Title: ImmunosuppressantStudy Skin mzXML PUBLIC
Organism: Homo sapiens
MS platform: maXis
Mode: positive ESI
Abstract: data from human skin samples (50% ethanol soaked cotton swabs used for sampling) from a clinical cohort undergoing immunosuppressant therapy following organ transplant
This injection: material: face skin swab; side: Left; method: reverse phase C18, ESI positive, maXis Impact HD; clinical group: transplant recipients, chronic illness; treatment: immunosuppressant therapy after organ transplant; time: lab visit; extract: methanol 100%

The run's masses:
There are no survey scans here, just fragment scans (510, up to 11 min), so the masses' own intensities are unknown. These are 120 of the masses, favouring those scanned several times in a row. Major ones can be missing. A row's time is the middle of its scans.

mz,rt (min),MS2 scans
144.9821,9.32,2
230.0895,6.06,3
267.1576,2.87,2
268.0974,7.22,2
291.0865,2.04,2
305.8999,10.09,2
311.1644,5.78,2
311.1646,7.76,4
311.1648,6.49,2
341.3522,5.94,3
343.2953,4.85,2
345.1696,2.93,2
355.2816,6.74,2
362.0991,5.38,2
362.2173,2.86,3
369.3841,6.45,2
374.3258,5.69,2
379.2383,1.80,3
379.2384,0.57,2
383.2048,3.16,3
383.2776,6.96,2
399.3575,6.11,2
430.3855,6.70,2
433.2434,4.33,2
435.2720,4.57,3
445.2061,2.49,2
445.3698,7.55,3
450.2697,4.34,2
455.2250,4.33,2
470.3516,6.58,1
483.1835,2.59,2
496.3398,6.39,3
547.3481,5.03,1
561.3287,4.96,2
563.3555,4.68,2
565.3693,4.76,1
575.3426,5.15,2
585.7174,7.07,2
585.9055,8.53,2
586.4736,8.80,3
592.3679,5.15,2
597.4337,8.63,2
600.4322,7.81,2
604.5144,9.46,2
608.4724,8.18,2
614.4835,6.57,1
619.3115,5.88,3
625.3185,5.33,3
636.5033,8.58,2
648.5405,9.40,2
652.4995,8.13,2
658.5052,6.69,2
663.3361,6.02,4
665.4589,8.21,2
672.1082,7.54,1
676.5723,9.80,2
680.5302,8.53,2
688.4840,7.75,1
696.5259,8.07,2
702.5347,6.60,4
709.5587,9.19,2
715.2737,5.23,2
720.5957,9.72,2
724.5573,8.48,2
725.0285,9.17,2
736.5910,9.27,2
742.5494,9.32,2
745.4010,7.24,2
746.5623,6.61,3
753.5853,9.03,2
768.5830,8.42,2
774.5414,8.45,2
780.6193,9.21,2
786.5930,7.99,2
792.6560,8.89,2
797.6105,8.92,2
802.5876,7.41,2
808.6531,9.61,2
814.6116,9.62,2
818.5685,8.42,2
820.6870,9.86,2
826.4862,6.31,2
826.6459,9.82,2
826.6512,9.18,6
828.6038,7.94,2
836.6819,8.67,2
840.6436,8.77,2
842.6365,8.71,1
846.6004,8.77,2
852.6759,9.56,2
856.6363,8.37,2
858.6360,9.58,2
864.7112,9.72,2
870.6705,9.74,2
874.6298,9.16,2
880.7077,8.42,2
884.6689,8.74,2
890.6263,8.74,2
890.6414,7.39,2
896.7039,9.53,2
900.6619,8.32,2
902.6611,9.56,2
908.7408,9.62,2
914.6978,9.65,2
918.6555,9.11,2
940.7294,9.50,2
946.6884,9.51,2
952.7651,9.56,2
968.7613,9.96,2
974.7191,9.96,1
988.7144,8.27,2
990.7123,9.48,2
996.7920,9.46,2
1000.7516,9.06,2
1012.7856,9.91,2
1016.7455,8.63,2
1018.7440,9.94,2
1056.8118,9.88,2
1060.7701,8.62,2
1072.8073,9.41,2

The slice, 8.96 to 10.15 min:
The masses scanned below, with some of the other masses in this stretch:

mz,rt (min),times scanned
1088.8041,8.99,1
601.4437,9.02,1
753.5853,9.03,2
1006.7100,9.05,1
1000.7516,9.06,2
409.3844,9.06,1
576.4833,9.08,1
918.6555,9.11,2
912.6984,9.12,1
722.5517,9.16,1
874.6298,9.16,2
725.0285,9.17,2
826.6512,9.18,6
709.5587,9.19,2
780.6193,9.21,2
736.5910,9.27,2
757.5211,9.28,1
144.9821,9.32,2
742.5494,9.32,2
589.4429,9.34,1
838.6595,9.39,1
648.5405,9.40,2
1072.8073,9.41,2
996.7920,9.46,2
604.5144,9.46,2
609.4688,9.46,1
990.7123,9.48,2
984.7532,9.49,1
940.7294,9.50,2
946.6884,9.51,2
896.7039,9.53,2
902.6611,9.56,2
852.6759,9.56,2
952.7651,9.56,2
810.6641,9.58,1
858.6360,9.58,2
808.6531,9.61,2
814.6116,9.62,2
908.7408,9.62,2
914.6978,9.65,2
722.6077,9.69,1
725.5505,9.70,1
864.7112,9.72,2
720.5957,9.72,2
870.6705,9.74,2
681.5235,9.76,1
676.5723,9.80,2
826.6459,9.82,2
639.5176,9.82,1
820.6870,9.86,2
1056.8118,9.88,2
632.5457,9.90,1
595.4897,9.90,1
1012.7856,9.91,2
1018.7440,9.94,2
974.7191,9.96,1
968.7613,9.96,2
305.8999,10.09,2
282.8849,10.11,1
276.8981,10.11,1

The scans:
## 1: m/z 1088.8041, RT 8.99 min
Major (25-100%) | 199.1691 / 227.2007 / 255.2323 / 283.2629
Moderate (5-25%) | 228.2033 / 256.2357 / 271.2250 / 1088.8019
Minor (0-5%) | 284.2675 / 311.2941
Ion formula probably C56H114NO18+. Confidence 0.58.
Fragment ions: 311.2941 = C20H39O2+ | 255.2323 = C16H31O2+ | 227.2007 = C14H27O2+ | 199.1691 = C12H23O2+
Chance of each structure for C56H110O18 [M+NH4]+: CCCCCCCCCCCCCC(=O)OCCOCCOCCOCCOCCOCCOCCOCCOCCOCCOCCOCCOCCOCCOCCOC(=O)CCCCCCCCCCC (in silico): 0.18 | other: 0.82

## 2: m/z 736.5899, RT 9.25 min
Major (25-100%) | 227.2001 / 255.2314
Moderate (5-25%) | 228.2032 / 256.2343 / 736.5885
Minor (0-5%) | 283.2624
C40H82NO10+; most likely C40H78O10 as [M+NH4]+. No structure assigned. This scan alone may not settle the call. Confidence 0.71.
Fragment ions: 736.5885 = precursor | 255.2314 = C16H31O2+ | 227.2001 = C14H27O2+
Chance of each structure for C40H78O10 [M+NH4]+: CCCCCCCCCCCCCC(=O)OCCOCCOCCOCCOCCOCCOCCOC(=O)CCCCCCCCCCC (in silico): 0.14 | other: 0.86

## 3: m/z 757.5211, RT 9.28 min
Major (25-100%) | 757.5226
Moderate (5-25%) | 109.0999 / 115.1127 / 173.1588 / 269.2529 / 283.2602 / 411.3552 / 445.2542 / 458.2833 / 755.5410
Elutes with scan 2, and together they fit one molecule, C40H78O10, as [M+NH4]+ there and [M+K]+ here. That would make the ion C40H78KO10+.

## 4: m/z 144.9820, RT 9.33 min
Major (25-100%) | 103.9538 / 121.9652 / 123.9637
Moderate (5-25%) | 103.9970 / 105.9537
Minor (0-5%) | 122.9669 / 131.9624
Likely inorganic or metal-containing ion. Confidence 0.80.

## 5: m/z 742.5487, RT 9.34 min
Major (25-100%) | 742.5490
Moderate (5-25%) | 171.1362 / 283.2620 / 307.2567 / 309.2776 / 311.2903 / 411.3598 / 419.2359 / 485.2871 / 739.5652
Unassigned.

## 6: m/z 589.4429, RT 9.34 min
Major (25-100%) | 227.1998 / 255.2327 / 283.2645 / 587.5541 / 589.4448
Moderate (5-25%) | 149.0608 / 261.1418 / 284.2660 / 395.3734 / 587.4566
Ion formula probably C36H61O6+. This scan alone may not settle the call. Confidence 0.73.
Fragment ions: 589.4448 = precursor | 255.2327 = C16H31O2+ | 227.1998 = C14H27O2+ | 149.0608 = C9H9O2+

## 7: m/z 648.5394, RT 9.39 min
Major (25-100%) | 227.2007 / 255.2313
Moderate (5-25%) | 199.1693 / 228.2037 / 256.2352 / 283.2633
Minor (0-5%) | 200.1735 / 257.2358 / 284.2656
Ranked ion formulas (unconfirmed): C36H74NO8+ 0.55. Under C36H74NO8+: assigned ions: 255.2313 C16H31O2+, 227.2007 C14H27O2+, 199.1693 C12H23O2+.

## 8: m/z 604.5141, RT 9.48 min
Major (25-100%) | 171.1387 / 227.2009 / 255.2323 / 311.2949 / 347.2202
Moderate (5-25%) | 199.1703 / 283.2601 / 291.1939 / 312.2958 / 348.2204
Fragments with one fitting formula: 171.1387 C10H19O2+.

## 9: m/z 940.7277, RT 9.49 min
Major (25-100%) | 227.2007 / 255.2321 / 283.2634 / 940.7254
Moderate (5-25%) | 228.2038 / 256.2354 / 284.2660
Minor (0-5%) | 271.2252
[M+NH4]+ of C50H98O14; a weak lead is CCCCCCCCCCCCCCCC(=O)OCCOCCOCCOCCOCCOCCOCCOCCOCCOCCOCCOC(=O)CCCCCCCCCCC or something close to it. Confidence 0.62.
Fragment ions: 940.7254 = precursor | 255.2321 = C16H31O2+ | 227.2007 = C14H27O2+

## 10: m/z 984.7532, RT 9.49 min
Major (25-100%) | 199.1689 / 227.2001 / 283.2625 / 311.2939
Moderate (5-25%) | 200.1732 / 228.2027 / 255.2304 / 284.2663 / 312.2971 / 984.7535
[M+NH4]+ of C52H102O15; a weak lead is CCCCCCCCCCCCCCCC(=O)OCCOCCOCCOCCOCCOCCOCCOCCOCCOCCOCCOCCOC(=O)CCCCCCCCCCC or something close to it. Confidence 0.52.
Fragment ions: 984.7535 = precursor | 311.2939 = C20H39O2+ | 255.2304 = C16H31O2+ | 227.2001 = C14H27O2+ | 199.1689 = C12H23O2+
Chance of each structure for C52H102O15 [M+NH4]+: CCCCCCCCCCCCCCCC(=O)OCCOCCOCCOCCOCCOCCOCCOCCOCCOCCOCCOCCOC(=O)CCCCCCCCCCC: 0.28 | CCCCCCCCCCCCCCCCCC(=O)OCCOCCOCCOCCOCCOCCOCCOCCOCCOCCOCCOCCOC(=O)CCCCCCCCC: 0.23 | other: 0.49

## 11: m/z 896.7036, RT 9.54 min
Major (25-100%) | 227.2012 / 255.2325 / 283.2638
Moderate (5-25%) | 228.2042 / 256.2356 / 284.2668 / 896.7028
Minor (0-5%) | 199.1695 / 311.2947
[M+NH4]+ of C48H94O13; a weak lead is CCCCCCCCCCCCCCCC(=O)OCCOCCOCCOCCOCCOCCOCCOCCOCCOCCOC(=O)CCCCCCCCCCC or something close to it. Confidence 0.59.
Fragment ions: 896.7028 = precursor | 255.2325 = C16H31O2+ | 227.2012 = C14H27O2+

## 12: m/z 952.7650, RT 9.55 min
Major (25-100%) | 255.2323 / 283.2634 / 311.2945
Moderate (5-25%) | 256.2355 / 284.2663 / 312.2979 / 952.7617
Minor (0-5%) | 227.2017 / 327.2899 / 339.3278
C52H106NO13+; most likely C52H102O13 as [M+NH4]+. No structure assigned. Confidence 0.79.
Fragment ions: 952.7617 = precursor | 327.2899 = C20H39O3+ | 311.2945 = C20H39O2+ | 255.2323 = C16H31O2+
Chance of each structure for C52H102O13 [M+NH4]+: CCCCCCCCCCCCCCCC(=O)OCCOCCOCCOCCOCCOCCOCCOCCOCCOCCOC(=O)CCCCCCCCCCCCCCC: 0.45 | CCCCCCCCCCCCCCCCCC(=O)OCCOCCOCCOCCOCCOCCOCCOCCOCCOCCOC(=O)CCCCCCCCCCCCC (in silico): 0.06 | other: 0.49

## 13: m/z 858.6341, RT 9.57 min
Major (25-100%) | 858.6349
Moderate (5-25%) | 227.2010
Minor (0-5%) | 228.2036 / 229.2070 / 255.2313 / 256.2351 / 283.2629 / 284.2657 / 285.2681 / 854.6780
Ion formula probably C46H90NaO12+. What was isolated is the M+1 isotope of that ion.

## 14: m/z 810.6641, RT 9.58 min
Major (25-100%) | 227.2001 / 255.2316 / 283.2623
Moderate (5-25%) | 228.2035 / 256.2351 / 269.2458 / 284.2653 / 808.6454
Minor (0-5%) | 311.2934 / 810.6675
C44H92NO11+; most likely C44H88O11 as [M+NH4]+. No structure assigned. Confidence 0.80.
Fragment ions: 810.6675 = precursor | 311.2934 = C20H39O2+ | 255.2316 = C16H31O2+ | 227.2001 = C14H27O2+
Chance of each structure for C44H88O11 [M+NH4]+: CCCCCCCCCCCCCC(=O)OCCOCCOCCOCCOCCOCCOCCOCCOCCOCCCCCCCCCCCC (in silico): 0.14 | CCCCCCCCCCCCCCOCCOCCOCCOCCOCCOCCOCCOCCOCCOC(=O)CCCCCCCCCCC (in silico): 0.06 | other: 0.80

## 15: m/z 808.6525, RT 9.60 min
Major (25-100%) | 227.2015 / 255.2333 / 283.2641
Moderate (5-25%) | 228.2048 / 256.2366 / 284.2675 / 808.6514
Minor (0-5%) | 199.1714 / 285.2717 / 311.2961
[M+NH4]+ of C44H86O11; a weak lead is CCCCCCCCCCCCCCCC(=O)OCCOCCOCCOCCOCCOCCOCCOCCOC(=O)CCCCCCCCCCC or something close to it. Confidence 0.54.
Fragment ions: 808.6514 = precursor | 311.2961 = C20H39O2+ | 255.2333 = C16H31O2+ | 227.2015 = C14H27O2+

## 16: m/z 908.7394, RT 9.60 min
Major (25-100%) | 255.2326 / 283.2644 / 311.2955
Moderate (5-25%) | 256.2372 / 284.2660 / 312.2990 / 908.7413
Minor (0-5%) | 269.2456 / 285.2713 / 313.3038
C50H102NO12+; most likely C50H98O12 as [M+NH4]+. No structure assigned. Confidence 0.83.
Fragment ions: 908.7413 = precursor | 311.2955 = C20H39O2+ | 255.2326 = C16H31O2+
Chance of each structure for C50H98O12 [M+NH4]+: CCCCCCCCCCCCCCCC(=O)OCCOCCOCCOCCOCCOCCOCCOCCOCCOC(=O)CCCCCCCCCCCCCCC: 0.48 | other: 0.52

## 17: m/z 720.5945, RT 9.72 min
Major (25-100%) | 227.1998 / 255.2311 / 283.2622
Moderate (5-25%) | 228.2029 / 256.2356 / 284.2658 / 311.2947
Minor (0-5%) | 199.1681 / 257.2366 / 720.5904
[M+NH4]+ of C40H78O9; probably CCCCCCCCCCCCCCCC(=O)OCCOCCOCCOCCOCCOCCOC(=O)CCCCCCCCCCC or a near isomer. Confidence 0.77.
Fragment ions: 720.5904 = precursor | 311.2947 = C20H39O2+ | 255.2311 = C16H31O2+ | 227.1998 = C14H27O2+

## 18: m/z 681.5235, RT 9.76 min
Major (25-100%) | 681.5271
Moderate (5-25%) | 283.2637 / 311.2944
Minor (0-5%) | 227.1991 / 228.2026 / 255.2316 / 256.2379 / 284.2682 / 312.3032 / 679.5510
[M+Na]+ of C38H74O8; a weak lead is CCCCCCCCCCCCCCCC(=O)OCCOCCOCCOCCOCCOC(=O)CCCCCCCCCCC or something close to it. Another ion of the same compound would help confirm this. Confidence 0.55.
Fragment ions: 681.5271 = precursor | 311.2944 = C20H39O2+ | 255.2316 = C16H31O2+

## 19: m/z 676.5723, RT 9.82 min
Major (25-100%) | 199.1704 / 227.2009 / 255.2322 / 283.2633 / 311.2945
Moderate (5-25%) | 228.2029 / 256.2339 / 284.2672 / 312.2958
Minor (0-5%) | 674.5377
Comes out with scan 18, and the two masses fit one molecule, C38H74O8, as [M+Na]+ there and [M+NH4]+ here. [M+NH4]+ of C38H74O8; a weak lead is CCCCCCCCCCCCCCCC(=O)OCCOCCOCCOCCOCCOC(=O)CCCCCCCCCCC or something close to it. Confidence 0.70.
Fragment ions: 311.2945 = C20H39O2+ | 255.2322 = C16H31O2+ | 227.2009 = C14H27O2+ | 199.1704 = C12H23O2+

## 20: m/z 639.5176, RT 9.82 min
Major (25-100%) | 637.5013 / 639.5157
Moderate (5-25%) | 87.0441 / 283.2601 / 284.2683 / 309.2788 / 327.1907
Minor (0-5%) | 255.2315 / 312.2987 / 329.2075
Fragments with one fitting formula: 87.0441 C4H7O2+.

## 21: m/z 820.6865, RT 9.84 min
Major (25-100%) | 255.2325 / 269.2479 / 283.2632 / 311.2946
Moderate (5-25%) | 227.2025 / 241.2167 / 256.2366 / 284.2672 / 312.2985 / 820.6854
[M+NH4]+ of C46H90O10; a weak lead is CCCCCCCCCCCCCCCC(=O)OCCOCCOCCOCCOCCOCCOCCOC(=O)CCCCCCCCCCCCCCC or something close to it. Confidence 0.51.
Fragment ions: 820.6854 = precursor | 311.2946 = C20H39O2+ | 269.2479 = C17H33O2+ | 255.2325 = C16H31O2+ | 241.2167 = C15H29O2+

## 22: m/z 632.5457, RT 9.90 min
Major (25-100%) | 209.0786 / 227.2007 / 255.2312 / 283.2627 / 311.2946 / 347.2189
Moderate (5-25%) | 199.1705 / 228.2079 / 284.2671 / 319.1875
Ion formula probably C36H74NO7+. Confidence 0.55.
Fragment ions: 311.2946 = C20H39O2+ | 255.2312 = C16H31O2+ | 227.2007 = C14H27O2+ | 199.1705 = C12H23O2+

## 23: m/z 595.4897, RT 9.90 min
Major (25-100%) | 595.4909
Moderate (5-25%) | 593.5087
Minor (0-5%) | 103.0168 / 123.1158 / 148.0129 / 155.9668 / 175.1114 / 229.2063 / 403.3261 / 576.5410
Ion formula probably C34H68NaO6+. Another ion of the same compound would help confirm this.

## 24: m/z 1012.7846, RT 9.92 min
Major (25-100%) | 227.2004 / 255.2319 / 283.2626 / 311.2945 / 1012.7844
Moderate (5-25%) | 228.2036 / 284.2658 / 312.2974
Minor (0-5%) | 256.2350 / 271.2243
[M+NH4]+ of C54H106O15; probably CCCCCCCCCCCCCCCCCC(=O)OCCOCCOCCOCCOCCOCCOCCOCCOCCOCCOCCOCCOC(=O)CCCCCCCCCCC or a near isomer. Confidence 0.75. Class: Glycerolipids.
Fragment ions: 1012.7844 = precursor | 311.2945 = C20H39O2+ | 255.2319 = C16H31O2+ | 227.2004 = C14H27O2+

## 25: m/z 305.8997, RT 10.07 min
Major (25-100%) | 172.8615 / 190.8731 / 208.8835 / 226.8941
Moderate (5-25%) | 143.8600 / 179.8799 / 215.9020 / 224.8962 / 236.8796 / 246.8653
Likely inorganic or metal-containing ion. Confidence 0.80.

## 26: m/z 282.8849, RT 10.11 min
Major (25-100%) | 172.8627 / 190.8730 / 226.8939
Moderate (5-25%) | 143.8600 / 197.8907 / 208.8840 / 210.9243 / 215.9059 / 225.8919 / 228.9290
Ion formula probably C4H5BrKO7+. Confidence 0.58.
Fragment ions: 226.8939 = C2H5BrKO5+ (loss of C2O2) | 208.8840 = C2H3BrKO4+ (loss of C2H2O3) | 190.8730 = C2HBrKO3+ (loss of C2H4O4)

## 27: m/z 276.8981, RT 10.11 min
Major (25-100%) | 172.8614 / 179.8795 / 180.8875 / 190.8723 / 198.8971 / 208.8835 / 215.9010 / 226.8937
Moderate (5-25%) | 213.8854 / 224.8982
Likely inorganic or metal-containing ion. Confidence 0.80.

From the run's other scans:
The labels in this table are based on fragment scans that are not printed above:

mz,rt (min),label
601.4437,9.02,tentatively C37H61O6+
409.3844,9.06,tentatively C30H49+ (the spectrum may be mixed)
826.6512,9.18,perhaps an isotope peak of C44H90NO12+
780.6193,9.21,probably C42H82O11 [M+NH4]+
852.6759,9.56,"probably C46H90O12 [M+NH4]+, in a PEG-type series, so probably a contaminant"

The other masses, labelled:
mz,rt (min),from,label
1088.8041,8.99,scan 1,tentatively C56H114NO18+
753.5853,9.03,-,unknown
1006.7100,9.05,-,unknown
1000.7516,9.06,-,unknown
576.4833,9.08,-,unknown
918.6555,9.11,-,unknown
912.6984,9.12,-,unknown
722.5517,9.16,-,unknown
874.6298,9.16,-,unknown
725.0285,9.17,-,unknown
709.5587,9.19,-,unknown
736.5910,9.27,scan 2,probably C40H78O10 [M+NH4]+
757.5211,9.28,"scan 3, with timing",probably [M+K]+ of the molecule that gives 736.5910 (C40H78O10)
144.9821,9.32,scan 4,probably an inorganic or metal-containing ion
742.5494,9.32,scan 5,unknown
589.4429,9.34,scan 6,tentatively C36H61O6+
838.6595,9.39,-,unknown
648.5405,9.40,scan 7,unknown
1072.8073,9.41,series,"likely a PEG-type polymer or detergent, one of a series 44.026 Da apart in neutral mass"
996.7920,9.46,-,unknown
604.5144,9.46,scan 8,unknown
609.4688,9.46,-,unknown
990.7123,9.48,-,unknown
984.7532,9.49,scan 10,"tentatively CCCCCCCCCCCCCCCC(=O)OCCOCCOCCOCCOCCOCCOCCOCCOCCOCCOCCOCCOC(=O)CCCCCCCCCCC or an isomer, C52H102O15 [M+NH4]+, usually a lab contaminant"
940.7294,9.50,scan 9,"tentatively CCCCCCCCCCCCCCCC(=O)OCCOCCOCCOCCOCCOCCOCCOCCOCCOCCOCCOC(=O)CCCCCCCCCCC or an isomer, C50H98O14 [M+NH4]+, usually a lab contaminant"
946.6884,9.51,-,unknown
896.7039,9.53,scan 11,"tentatively CCCCCCCCCCCCCCCC(=O)OCCOCCOCCOCCOCCOCCOCCOCCOCCOCCOC(=O)CCCCCCCCCCC or an isomer, C48H94O13 [M+NH4]+, usually a lab contaminant"
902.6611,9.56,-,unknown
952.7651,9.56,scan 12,probably C52H102O13 [M+NH4]+
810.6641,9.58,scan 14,probably C44H88O11 [M+NH4]+
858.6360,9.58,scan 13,perhaps an isotope peak of C46H90NaO12+
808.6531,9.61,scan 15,"tentatively CCCCCCCCCCCCCCCC(=O)OCCOCCOCCOCCOCCOCCOCCOCCOC(=O)CCCCCCCCCCC or an isomer, C44H86O11 [M+NH4]+, usually a lab contaminant"
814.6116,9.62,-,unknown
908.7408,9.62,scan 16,probably C50H98O12 [M+NH4]+
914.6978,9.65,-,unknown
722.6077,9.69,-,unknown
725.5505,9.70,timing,"probably [M+Na]+ of the molecule that gives 720.5957 (C40H78O9), usually a lab contaminant"
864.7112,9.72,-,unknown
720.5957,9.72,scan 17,"likely CCCCCCCCCCCCCCCC(=O)OCCOCCOCCOCCOCCOCCOC(=O)CCCCCCCCCCC or an isomer, C40H78O9 [M+NH4]+, usually a lab contaminant"
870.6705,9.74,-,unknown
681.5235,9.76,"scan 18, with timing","probably [M+Na]+ of the molecule that gives 676.5723 (C38H74O8), usually a lab contaminant"
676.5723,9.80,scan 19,"tentatively CCCCCCCCCCCCCCCC(=O)OCCOCCOCCOCCOCCOC(=O)CCCCCCCCCCC or an isomer, C38H74O8 [M+NH4]+, usually a lab contaminant"
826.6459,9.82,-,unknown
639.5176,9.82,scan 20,unknown
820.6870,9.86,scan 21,"tentatively CCCCCCCCCCCCCCCC(=O)OCCOCCOCCOCCOCCOCCOCCOC(=O)CCCCCCCCCCCCCCC or an isomer, C46H90O10 [M+NH4]+, usually a lab contaminant"
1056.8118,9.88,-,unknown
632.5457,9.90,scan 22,"tentatively C36H74NO7+, in a PEG-type series, so probably a contaminant"
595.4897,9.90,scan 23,tentatively C34H68NaO6+
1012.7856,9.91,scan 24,"likely CCCCCCCCCCCCCCCCCC(=O)OCCOCCOCCOCCOCCOCCOCCOCCOCCOCCOCCOCCOC(=O)CCCCCCCCCCC or an isomer, C54H106O15 [M+NH4]+, usually a lab contaminant"
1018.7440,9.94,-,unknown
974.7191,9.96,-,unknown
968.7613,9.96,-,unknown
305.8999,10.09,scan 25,probably an inorganic or metal-containing ion
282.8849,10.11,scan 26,tentatively C4H5BrKO7+
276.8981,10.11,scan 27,probably an inorganic or metal-containing ion

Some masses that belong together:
- At 9.27 min, 2 masses probably come from one molecule, C40H78O10: 736.5910 [M+NH4]+ and 757.5211 [M+K]+.
- At 9.72 min, 2 masses probably come from one molecule, likely CCCCCCCCCCCCCCCC(=O)OCCOCCOCCOCCOCCOCCOC(=O)CCCCCCCCCCC or an isomer (C40H78O9), usually a lab contaminant: 720.5957 [M+NH4]+ and 725.5505 [M+Na]+.
- At 9.80 min, 2 masses probably come from one molecule, tentatively CCCCCCCCCCCCCCCC(=O)OCCOCCOCCOCCOCCOC(=O)CCCCCCCCCCC or an isomer (C38H74O8), usually a lab contaminant: 676.5723 [M+NH4]+ and 681.5235 [M+Na]+.